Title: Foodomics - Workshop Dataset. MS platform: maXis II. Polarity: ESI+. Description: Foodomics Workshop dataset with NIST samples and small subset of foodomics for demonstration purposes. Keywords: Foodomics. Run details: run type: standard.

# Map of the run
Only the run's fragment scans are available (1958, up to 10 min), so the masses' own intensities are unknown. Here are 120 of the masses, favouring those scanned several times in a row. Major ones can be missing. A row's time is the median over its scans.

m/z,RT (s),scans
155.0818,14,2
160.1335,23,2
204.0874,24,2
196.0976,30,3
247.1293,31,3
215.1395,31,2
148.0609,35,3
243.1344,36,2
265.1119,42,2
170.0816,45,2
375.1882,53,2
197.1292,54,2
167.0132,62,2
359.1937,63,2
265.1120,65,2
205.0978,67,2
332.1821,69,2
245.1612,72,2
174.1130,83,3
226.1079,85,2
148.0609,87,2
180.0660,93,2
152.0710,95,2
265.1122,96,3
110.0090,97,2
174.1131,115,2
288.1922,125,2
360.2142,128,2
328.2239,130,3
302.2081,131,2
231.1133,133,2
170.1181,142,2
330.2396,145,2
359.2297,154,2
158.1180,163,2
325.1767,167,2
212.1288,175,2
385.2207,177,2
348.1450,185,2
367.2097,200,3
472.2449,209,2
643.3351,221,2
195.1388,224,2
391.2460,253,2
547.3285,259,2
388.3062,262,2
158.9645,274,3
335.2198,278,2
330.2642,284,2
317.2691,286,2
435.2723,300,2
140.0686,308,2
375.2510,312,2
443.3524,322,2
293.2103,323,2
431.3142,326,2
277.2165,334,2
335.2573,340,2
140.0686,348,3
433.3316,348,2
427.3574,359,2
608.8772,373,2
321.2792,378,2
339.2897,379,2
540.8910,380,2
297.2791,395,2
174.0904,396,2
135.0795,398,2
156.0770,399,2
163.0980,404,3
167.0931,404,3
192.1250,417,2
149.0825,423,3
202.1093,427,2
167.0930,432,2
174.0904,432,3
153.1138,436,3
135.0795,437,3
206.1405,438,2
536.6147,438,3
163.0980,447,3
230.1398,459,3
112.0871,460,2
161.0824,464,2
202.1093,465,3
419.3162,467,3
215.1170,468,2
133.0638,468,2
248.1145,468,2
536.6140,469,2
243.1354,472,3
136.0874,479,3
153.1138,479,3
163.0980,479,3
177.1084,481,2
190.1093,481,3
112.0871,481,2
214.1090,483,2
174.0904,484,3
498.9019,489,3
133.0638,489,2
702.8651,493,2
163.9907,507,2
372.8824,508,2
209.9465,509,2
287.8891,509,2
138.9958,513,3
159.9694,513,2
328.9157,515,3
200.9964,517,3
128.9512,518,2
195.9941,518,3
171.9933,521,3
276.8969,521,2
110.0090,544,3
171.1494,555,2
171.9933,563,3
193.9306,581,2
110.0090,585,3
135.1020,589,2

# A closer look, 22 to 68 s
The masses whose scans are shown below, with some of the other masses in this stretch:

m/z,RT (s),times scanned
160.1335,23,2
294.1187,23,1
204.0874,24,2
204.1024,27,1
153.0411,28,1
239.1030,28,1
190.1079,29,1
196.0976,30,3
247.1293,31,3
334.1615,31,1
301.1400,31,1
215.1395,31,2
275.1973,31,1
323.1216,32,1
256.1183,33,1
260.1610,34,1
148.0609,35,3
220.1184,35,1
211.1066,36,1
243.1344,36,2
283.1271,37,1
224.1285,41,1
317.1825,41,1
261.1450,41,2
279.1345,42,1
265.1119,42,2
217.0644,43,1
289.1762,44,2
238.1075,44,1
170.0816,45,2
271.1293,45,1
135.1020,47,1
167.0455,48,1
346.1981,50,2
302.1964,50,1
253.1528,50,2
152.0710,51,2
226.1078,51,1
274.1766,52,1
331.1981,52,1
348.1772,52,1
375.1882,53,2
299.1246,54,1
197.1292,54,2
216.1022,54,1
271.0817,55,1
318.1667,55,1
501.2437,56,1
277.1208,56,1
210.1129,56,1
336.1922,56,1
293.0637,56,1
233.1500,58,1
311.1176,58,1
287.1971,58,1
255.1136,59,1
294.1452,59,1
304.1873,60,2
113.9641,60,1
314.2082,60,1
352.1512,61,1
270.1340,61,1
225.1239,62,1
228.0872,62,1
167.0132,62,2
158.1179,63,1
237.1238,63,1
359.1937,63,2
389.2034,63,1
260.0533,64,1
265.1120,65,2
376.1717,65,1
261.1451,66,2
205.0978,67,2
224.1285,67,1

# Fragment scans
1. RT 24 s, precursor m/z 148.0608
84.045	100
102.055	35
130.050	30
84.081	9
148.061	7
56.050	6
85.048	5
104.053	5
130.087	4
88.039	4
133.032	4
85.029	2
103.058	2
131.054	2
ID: [M+H]+, C5H9NO4, NC(CCC(=O)O)C(=O)O, glutamic acid [level 2].
Assigned peaks: 56.050 C3H6N+; 84.045 C4H6NO+; 85.029 C4H5O2+; 102.055 C4H8NO2+; 130.050 C5H8NO3+; 148.061 precursor

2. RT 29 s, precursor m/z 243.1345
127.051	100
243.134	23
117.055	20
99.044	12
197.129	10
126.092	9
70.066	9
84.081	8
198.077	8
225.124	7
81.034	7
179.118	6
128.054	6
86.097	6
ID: Likely formula C11H18N2O4 ([M+H]+, ion C11H19N2O4+).
Assigned peaks: 70.066 C4H8N+; 81.034 C5H5O+; 84.081 C5H10N+; 86.097 C5H12N+; 99.044 C5H7O2+; 117.055 C5H9O3+; 126.092 C7H12NO+; 127.051 C5H7N2O2+; 179.118 C10H15N2O+; 197.129 C10H17N2O2+; 198.077 C9H12NO4+; 225.124 C11H17N2O3+; 243.134 precursor
Ranked candidates for C11H18N2O4 [M+H]+: CC1=CN(C2CC(O)C(CO)O2)C(=O)NC1C 11%; other 89%

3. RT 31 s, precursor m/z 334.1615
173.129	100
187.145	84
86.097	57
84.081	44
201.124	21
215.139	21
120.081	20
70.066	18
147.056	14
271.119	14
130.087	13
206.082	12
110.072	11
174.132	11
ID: Likely formula C13H23N3O7 ([M+H]+, ion C13H24N3O7+).
Assigned peaks: 70.066 C4H8N+; 84.081 C5H10N+; 86.097 C5H12N+; 110.072 C5H8N3+; 120.081 C8H10N+; 130.087 C6H12NO2+; 147.056 C8H7N2O+; 173.129 C8H17N2O2+; 187.145 C9H19N2O2+; 201.124 C9H17N2O3+; 206.082 C11H12NO3+; 215.139 C10H19N2O3+

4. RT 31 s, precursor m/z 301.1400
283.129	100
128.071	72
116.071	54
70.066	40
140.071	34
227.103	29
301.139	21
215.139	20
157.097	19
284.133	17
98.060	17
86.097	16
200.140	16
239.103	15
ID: Likely formula C13H20N2O6 ([M+H]+, ion C13H21N2O6+).
Assigned peaks: 70.066 C4H8N+; 86.097 C5H12N+; 98.060 C5H8NO+; 116.071 C5H10NO2+; 128.071 C6H10NO2+; 140.071 C7H10NO2+; 157.097 C7H13N2O2+; 215.139 C10H19N2O3+; 227.103 C10H15N2O4+; 239.103 C11H15N2O4+; 283.129 C13H19N2O5+; 301.139 precursor

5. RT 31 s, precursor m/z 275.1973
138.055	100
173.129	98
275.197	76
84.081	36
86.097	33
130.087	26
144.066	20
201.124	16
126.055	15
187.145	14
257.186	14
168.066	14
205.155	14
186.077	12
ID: Likely formula C13H26N2O4 ([M+H]+, ion C13H27N2O4+).
Assigned peaks: 84.081 C5H10N+; 86.097 C5H12N+; 126.055 C6H8NO2+; 130.087 C6H12NO2+; 138.055 C7H8NO2+; 144.066 C6H10NO3+; 173.129 C8H17N2O2+; 187.145 C9H19N2O2+; 201.124 C9H17N2O3+; 205.155 C9H21N2O3+; 257.186 C13H25N2O3+; 275.197 precursor

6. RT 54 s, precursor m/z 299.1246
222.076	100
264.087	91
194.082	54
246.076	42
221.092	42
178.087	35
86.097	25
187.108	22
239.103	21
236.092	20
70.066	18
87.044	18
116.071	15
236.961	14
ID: Best ion formula, uncertain: C13H19N2O6+.
Assigned peaks: 70.066 C4H8N+; 86.097 C5H12N+; 87.044 C4H7O2+; 116.071 C5H10NO2+; 178.087 C10H12NO2+; 187.108 C8H15N2O3+; 194.082 C10H12NO3+; 221.092 C11H13N2O3+; 222.076 C11H12NO4+; 236.092 C12H14NO4+; 239.103 C11H15N2O4+; 246.076 C13H12NO4+; 264.087 C13H14NO5+
Ranked candidates for C13H15NO6 [M+NH4]+: O=C(O)CCc1cc(O)c2n(c1=O)C(C(=O)O)CCC2 16%; other 84%

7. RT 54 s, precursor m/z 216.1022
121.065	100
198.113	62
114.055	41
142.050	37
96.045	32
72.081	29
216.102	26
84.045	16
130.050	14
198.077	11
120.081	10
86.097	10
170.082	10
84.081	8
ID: Composition C13H14NO2+; not identified further. A better scan would help confirm this.
Assigned peaks: 84.045 C4H6NO+; 84.081 C5H10N+; 96.045 C5H6NO+; 114.055 C5H8NO2+; 120.081 C8H10N+; 121.065 C8H9O+; 216.102 precursor

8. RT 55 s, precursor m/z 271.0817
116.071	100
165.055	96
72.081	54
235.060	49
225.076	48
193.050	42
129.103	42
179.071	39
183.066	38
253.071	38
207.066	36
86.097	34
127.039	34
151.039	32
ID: Losses from the precursor: H2O to 253.071, 2 H2O to 235.060, CH2O2 to 225.076, CH2O2 + H2O to 207.066. Fragments with one fitting formula: 127.039 C6H7O3+, 116.071 C5H10NO2+. No formula scored well. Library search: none.

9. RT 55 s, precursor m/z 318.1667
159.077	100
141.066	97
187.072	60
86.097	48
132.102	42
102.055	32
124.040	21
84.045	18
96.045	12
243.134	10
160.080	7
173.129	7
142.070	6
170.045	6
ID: Tentatively Gly-Glu-Leu, CC(C)CC(NC(=O)C(CCC(=O)O)NC(=O)CN)C(=O)O or a related isomer (C13H23N3O6, [M+H]+).
Assigned peaks: 84.045 C4H6NO+; 86.097 C5H12N+; 96.045 C5H6NO+; 102.055 C4H8NO2+; 124.040 C6H6NO2+; 132.102 C6H14NO2+; 141.066 C6H9N2O2+; 159.077 C6H11N2O3+; 170.045 C7H8NO4+; 173.129 C8H17N2O2+; 187.072 C7H11N2O4+; 243.134 C11H19N2O4+
Ranked candidates for C13H23N3O6 [M+H]+: Gly-Glu-Leu, CC(C)CC(NC(=O)C(CCC(=O)O)NC(=O)CN)C(=O)O 33%; Gly-Glu-Ile, CCC(C)C(NC(=O)C(CCC(=O)O)NC(=O)CN)C(=O)O 9%; other 58%

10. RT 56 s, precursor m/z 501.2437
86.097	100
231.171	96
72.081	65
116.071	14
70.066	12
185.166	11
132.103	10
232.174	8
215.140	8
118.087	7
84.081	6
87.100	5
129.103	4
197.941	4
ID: Fragments with one fitting formula: 132.103 C6H14NO2+, 118.087 C5H12NO2+, 116.071 C5H10NO2+, 86.097 C5H12N+, 84.081 C5H10N+, 72.081 C4H10N+, 70.066 C4H8N+. Possible markers: 86.097 (leucine or isoleucine immonium). No formula scored well. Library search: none.

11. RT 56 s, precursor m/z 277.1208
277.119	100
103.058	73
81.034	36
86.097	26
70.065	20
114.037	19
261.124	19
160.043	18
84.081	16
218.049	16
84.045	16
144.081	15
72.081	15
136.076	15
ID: Fragments with one fitting formula: 144.081 C10H10N+, 136.076 C8H10NO+, 86.097 C5H12N+, 84.081 C5H10N+, 84.045 C4H6NO+, 81.034 C5H5O+, 72.081 C4H10N+, 70.065 C4H8N+. Possible markers: 136.076 (tyrosine immonium), 86.097 (leucine or isoleucine immonium), 84.081 (lysine or pipecolate immonium). No formula scored well. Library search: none.

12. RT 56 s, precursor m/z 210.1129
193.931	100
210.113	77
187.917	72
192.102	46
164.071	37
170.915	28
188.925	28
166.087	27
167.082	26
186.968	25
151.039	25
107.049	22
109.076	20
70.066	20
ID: Best ion formula, uncertain: C11H16NO3+.

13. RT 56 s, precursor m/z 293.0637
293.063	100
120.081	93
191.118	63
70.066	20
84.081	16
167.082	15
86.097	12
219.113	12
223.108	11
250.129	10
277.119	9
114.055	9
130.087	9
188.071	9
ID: Fragments with one fitting formula: 130.087 C6H12NO2+, 114.055 C5H8NO2+, 86.097 C5H12N+, 84.081 C5H10N+, 70.066 C4H8N+. Possible markers: 84.081 (lysine or pipecolate immonium), 70.066 (proline immonium). No formula scored well. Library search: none.

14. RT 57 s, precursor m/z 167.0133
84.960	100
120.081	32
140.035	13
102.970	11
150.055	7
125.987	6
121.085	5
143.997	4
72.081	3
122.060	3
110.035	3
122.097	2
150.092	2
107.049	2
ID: Reads as calcium adduct ion (CaC5H7N2O2+).

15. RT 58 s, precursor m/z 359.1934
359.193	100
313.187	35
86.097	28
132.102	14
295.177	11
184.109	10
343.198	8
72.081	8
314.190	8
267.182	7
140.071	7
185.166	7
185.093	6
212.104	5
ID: Best ion formula, uncertain: C15H27N4O6+. A better scan would help confirm this.
Assigned peaks: 72.081 C4H10N+; 86.097 C5H12N+; 132.102 C6H14NO2+; 140.071 C7H10NO2+; 184.109 C8H14N3O2+; 185.093 C8H13N2O3+; 185.166 C10H21N2O+; 212.104 C9H14N3O3+; 267.182 C13H23N4O2+; 295.177 C14H23N4O3+; 313.187 C14H25N4O4+; 359.193 precursor

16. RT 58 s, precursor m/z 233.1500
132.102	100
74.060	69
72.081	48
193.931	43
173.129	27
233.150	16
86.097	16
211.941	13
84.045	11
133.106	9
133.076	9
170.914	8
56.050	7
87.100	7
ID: Likely formula C10H20N2O4 ([M+H]+, ion C10H21N2O4+).
Assigned peaks: 56.050 C3H6N+; 72.081 C4H10N+; 74.060 C3H8NO+; 84.045 C4H6NO+; 86.097 C5H12N+; 132.102 C6H14NO2+; 133.076 C8H9N2+; 173.129 C8H17N2O2+; 233.150 precursor
Ranked candidates for C10H20N2O4 [M+H]+: COC(=O)C(NC(=O)C(N)C(C)O)C(C)C (in silico) 23%; other 77%

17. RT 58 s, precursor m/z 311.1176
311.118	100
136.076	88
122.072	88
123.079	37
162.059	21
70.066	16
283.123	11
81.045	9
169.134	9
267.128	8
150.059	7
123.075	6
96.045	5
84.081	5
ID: Best ion formula, uncertain: C13H19N4O3S+.
Assigned peaks: 70.066 C4H8N+; 81.045 C4H5N2+; 84.081 C5H10N+; 96.045 C5H6NO+; 122.072 C6H8N3+; 123.079 C6H9N3+•; 136.076 C8H10NO+; 150.059 C5H12NO2S+; 162.059 C6H12NO2S+; 169.134 C9H17N2O+; 267.128 C12H19N4OS+; 283.123 C12H19N4O2S+; 311.118 precursor

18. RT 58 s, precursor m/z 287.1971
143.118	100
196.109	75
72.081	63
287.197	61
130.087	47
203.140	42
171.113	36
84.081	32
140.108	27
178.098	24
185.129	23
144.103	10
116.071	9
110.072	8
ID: Best ion formula, uncertain: C14H27N2O4+.
Assigned peaks: 72.081 C4H10N+; 84.081 C5H10N+; 116.071 C5H10NO2+; 130.087 C6H12NO2+; 140.108 C8H14NO+; 143.118 C7H15N2O+; 144.103 C7H14NO2+; 171.113 C8H15N2O2+; 185.129 C9H17N2O2+; 203.140 C9H19N2O3+; 287.197 precursor

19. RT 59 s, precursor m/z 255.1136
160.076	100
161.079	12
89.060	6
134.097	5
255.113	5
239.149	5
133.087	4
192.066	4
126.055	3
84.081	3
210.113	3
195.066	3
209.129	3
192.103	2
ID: Fragments with one fitting formula: 89.060 C4H9O2+. Tentative formulas, best first: C15H15N2O2+ 0.12. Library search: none.

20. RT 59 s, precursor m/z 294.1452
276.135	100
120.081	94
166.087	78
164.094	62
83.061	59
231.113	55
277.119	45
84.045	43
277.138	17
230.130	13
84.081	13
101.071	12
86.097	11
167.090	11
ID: [M+H]+ of C14H19N3O4; probably Gln-Phe, NC(=O)CCC(N)C(=O)NC(Cc1ccccc1)C(=O)O or a near isomer.
Assigned peaks: 83.061 C4H7N2+; 84.045 C4H6NO+; 84.081 C5H10N+; 86.097 C5H12N+; 101.071 C4H9N2O+; 120.081 C8H10N+; 166.087 C9H12NO2+; 230.130 C13H16N3O+; 231.113 C13H15N2O2+; 276.135 C14H18N3O3+; 277.119 C14H17N2O4+

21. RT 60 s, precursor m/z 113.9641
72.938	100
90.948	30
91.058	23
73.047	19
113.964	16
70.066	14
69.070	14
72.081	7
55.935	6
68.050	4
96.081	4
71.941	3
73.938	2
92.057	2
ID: Reads as iron adduct ion (FeC2H4NO+).

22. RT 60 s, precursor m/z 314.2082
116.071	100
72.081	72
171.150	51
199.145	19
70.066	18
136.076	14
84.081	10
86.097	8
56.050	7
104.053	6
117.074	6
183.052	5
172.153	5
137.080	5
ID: Tentatively Val-Val-Pro, CC(C)C(N)C(=O)NC(C(=O)N1CCCC1C(=O)O)C(C)C or a related isomer (C15H27N3O4, [M+H]+).
Assigned peaks: 56.050 C3H6N+; 70.066 C4H8N+; 72.081 C4H10N+; 84.081 C5H10N+; 86.097 C5H12N+; 116.071 C5H10NO2+; 136.076 C8H10NO+; 171.150 C9H19N2O+; 199.145 C10H19N2O2+

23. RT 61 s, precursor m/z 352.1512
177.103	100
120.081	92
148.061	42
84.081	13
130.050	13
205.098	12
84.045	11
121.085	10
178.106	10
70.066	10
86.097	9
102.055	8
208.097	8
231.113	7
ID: Tentatively Gly-Phe-Glu, NCC(=O)NC(Cc1ccccc1)C(=O)NC(CCC(=O)O)C(=O)O or a related isomer (C16H21N3O6, [M+H]+). Class: Carboxylic acids and derivatives.
Assigned peaks: 70.066 C4H8N+; 84.045 C4H6NO+; 84.081 C5H10N+; 86.097 C5H12N+; 102.055 C4H8NO2+; 120.081 C8H10N+; 130.050 C5H8NO3+; 148.061 C5H10NO4+; 177.103 C10H13N2O+; 205.098 C11H13N2O2+; 208.097 C11H14NO3+; 231.113 C13H15N2O2+

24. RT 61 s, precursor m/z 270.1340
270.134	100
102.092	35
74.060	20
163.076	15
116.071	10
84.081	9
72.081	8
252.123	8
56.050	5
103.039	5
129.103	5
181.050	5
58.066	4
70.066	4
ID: Likely formula C13H19NO5 ([M+H]+, ion C13H20NO5+).
Assigned peaks: 56.050 C3H6N+; 58.066 C3H8N+; 70.066 C4H8N+; 72.081 C4H10N+; 74.060 C3H8NO+; 84.081 C5H10N+; 102.092 C5H12NO+; 103.039 C4H7O3+; 116.071 C5H10NO2+; 163.076 C10H11O2+; 181.050 C9H9O4+; 252.123 C13H18NO4+; 270.134 precursor

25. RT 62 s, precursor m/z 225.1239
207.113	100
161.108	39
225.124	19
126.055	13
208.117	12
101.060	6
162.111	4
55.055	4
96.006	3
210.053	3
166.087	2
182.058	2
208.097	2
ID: Likely formula C11H16N2O3 ([M+H]+, ion C11H17N2O3+).
Assigned peaks: 101.060 C5H9O2+; 126.055 C6H8NO2+; 161.108 C10H13N2+; 207.113 C11H15N2O2+; 225.124 precursor

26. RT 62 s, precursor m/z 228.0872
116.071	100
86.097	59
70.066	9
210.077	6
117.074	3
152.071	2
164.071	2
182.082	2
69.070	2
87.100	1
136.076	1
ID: Likely formula C10H13NO5 ([M+H]+, ion C10H14NO5+).
Assigned peaks: 70.066 C4H8N+; 116.071 C5H10NO2+; 210.077 C10H12NO4+

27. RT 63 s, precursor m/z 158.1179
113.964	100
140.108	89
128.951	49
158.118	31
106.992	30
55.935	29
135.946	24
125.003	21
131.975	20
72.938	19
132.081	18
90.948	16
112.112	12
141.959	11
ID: Composition C8H16NO2+; not identified further. Much of the strong signal is not assigned to this ion.

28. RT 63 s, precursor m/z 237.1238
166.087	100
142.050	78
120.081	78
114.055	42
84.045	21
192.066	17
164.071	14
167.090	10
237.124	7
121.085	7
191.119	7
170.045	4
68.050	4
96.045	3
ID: Level 3: C12H16N2O3 | [M+H]+ | Ala-phe or isomer | CC(N)C(=O)NC(Cc1ccccc1)C(=O)O.
Assigned peaks: 120.081 C8H10N+; 166.087 C9H12NO2+; 191.119 C11H15N2O+; 237.124 precursor

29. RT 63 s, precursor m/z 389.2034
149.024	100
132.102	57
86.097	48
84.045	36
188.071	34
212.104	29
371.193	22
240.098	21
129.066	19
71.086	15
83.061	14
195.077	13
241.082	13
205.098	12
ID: Likely formula C16H28N4O7 ([M+H]+, ion C16H29N4O7+).
Assigned peaks: 71.086 C5H11+; 83.061 C4H7N2+; 84.045 C4H6NO+; 86.097 C5H12N+; 129.066 C5H9N2O2+; 132.102 C6H14NO2+; 149.024 C8H5O3+; 188.071 C11H10NO2+; 195.077 C9H11N2O3+; 205.098 C11H13N2O2+; 212.104 C9H14N3O3+; 240.098 C10H14N3O4+; 241.082 C10H13N2O5+; 371.193 C16H27N4O6+
Ranked candidates for C16H28N4O7 [M+H]+: Glu-Gln-Leu, CC(C)CC(NC(=O)C(CCC(N)=O)NC(=O)C(N)CCC(=O)O)C(=O)O 18%; Gln-Glu-Leu, CC(C)CC(NC(=O)C(CCC(=O)O)NC(=O)C(N)CCC(N)=O)C(=O)O 6%; Glu-Gln-Ile, CCC(C)C(NC(=O)C(CCC(N)=O)NC(=O)C(N)CCC(=O)O)C(=O)O 4%; other 72%

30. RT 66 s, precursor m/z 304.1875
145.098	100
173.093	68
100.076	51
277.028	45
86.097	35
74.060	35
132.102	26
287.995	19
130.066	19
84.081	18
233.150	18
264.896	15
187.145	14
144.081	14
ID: Likely formula C13H25N3O5 ([M+H]+, ion C13H26N3O5+).
Assigned peaks: 74.060 C3H8NO+; 84.081 C5H10N+; 86.097 C5H12N+; 100.076 C5H10NO+; 130.066 C9H8N+; 132.102 C6H14NO2+; 144.081 C10H10N+; 145.098 C6H13N2O2+; 173.093 C7H13N2O3+; 187.145 C9H19N2O2+; 233.150 C10H21N2O4+
Ranked candidates for C13H25N3O5 [M+H]+: Ala-Thr-Leu, CC(C)CC(NC(=O)C(NC(=O)C(C)N)C(C)O)C(=O)O 8%; Ala-Thr-Ile, CCC(C)C(NC(=O)C(NC(=O)C(C)N)C(C)O)C(=O)O 5%; other 87%

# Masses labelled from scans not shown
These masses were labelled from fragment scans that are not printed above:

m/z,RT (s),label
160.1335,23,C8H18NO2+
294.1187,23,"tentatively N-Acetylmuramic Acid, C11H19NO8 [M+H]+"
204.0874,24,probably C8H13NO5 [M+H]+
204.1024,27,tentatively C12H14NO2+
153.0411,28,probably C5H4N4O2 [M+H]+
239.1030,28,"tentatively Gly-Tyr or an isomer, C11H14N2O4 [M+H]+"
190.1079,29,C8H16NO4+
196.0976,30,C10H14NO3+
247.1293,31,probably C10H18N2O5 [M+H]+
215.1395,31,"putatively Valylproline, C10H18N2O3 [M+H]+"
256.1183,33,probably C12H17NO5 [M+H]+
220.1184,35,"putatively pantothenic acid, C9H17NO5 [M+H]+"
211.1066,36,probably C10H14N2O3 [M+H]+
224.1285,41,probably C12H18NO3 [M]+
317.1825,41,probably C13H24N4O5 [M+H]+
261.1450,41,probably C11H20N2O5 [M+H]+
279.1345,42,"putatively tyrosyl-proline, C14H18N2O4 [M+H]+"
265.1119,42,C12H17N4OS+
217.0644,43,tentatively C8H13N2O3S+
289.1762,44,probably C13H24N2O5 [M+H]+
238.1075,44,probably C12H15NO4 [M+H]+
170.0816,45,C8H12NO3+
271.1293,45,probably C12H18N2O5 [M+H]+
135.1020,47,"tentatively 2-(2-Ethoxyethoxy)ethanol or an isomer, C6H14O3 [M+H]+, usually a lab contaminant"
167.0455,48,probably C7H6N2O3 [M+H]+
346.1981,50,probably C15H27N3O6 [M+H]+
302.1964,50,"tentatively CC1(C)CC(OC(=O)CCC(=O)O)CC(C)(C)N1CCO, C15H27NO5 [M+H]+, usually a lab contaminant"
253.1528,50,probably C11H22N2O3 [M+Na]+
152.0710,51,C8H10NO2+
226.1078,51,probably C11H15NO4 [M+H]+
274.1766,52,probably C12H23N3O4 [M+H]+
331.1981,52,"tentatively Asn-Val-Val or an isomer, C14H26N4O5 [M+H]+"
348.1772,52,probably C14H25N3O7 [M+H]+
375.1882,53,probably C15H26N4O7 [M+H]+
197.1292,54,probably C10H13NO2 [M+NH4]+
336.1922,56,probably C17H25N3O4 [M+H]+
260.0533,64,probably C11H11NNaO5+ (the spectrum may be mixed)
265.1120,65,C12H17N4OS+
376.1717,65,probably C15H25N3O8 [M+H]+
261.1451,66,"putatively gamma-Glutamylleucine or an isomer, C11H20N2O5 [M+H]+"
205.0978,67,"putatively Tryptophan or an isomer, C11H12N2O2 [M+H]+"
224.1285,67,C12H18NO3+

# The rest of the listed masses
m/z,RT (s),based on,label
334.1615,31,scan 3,probably C13H23N3O7 [M+H]+
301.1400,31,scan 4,probably C13H20N2O6 [M+H]+
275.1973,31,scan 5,probably C13H26N2O4 [M+H]+
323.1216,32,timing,probably [M+Na]+ of the molecule that gives 301.1400 (C13H20N2O6)
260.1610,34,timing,probably [M+NH4]+ of the molecule that gives 243.1344 (C11H18N2O4)
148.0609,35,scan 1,"putatively glutamic acid, C5H9NO4 [M+H]+"
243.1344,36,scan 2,probably C11H18N2O4 [M+H]+
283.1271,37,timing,probably [M+Na]+ of the molecule that gives 261.1450 (C11H20N2O5)
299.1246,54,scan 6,tentatively C13H19N2O6+
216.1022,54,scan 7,probably C13H14NO2+
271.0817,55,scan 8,no label
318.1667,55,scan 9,"tentatively Gly-Glu-Leu or an isomer, C13H23N3O6 [M+H]+"
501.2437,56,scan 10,no label
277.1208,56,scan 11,no label
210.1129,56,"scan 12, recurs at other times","tentatively C11H16NO3+ (perhaps background, or a peak's tail)"
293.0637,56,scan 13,no label
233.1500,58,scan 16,probably C10H20N2O4 [M+H]+
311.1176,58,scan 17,tentatively C13H19N4O3S+
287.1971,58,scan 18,tentatively C14H27N2O4+
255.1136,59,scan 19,no label
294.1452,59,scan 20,"likely Gln-Phe or an isomer, C14H19N3O4 [M+H]+"
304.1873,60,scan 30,probably C13H25N3O5 [M+H]+
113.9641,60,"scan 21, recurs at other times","probably an iron adduct ion (perhaps background, or a peak's tail)"
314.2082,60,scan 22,"tentatively Val-Val-Pro or an isomer, C15H27N3O4 [M+H]+"
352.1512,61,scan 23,"tentatively Gly-Phe-Glu or an isomer, C16H21N3O6 [M+H]+"
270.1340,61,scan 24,probably C13H19NO5 [M+H]+
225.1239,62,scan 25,probably C11H16N2O3 [M+H]+
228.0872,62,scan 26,probably C10H13NO5 [M+H]+
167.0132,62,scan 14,probably a calcium adduct ion
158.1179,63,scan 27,probably C8H16NO2+ (the spectrum may be mixed)
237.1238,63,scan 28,"tentatively Ala-phe or an isomer, C12H16N2O3 [M+H]+"
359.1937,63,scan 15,tentatively C15H27N4O6+
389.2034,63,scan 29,probably C16H28N4O7 [M+H]+

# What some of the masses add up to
- At 31 s, 2 masses probably come from one molecule, C13H20N2O6: 301.1400 [M+H]+ and 323.1216 [M+Na]+.
- At 36 s, 2 masses probably come from one molecule, C11H18N2O4: 243.1344 [M+H]+ and 260.1610 [M+NH4]+.
- At 41 s, 2 masses probably come from one molecule, C11H20N2O5: 261.1450 [M+H]+ and 283.1271 [M+Na]+.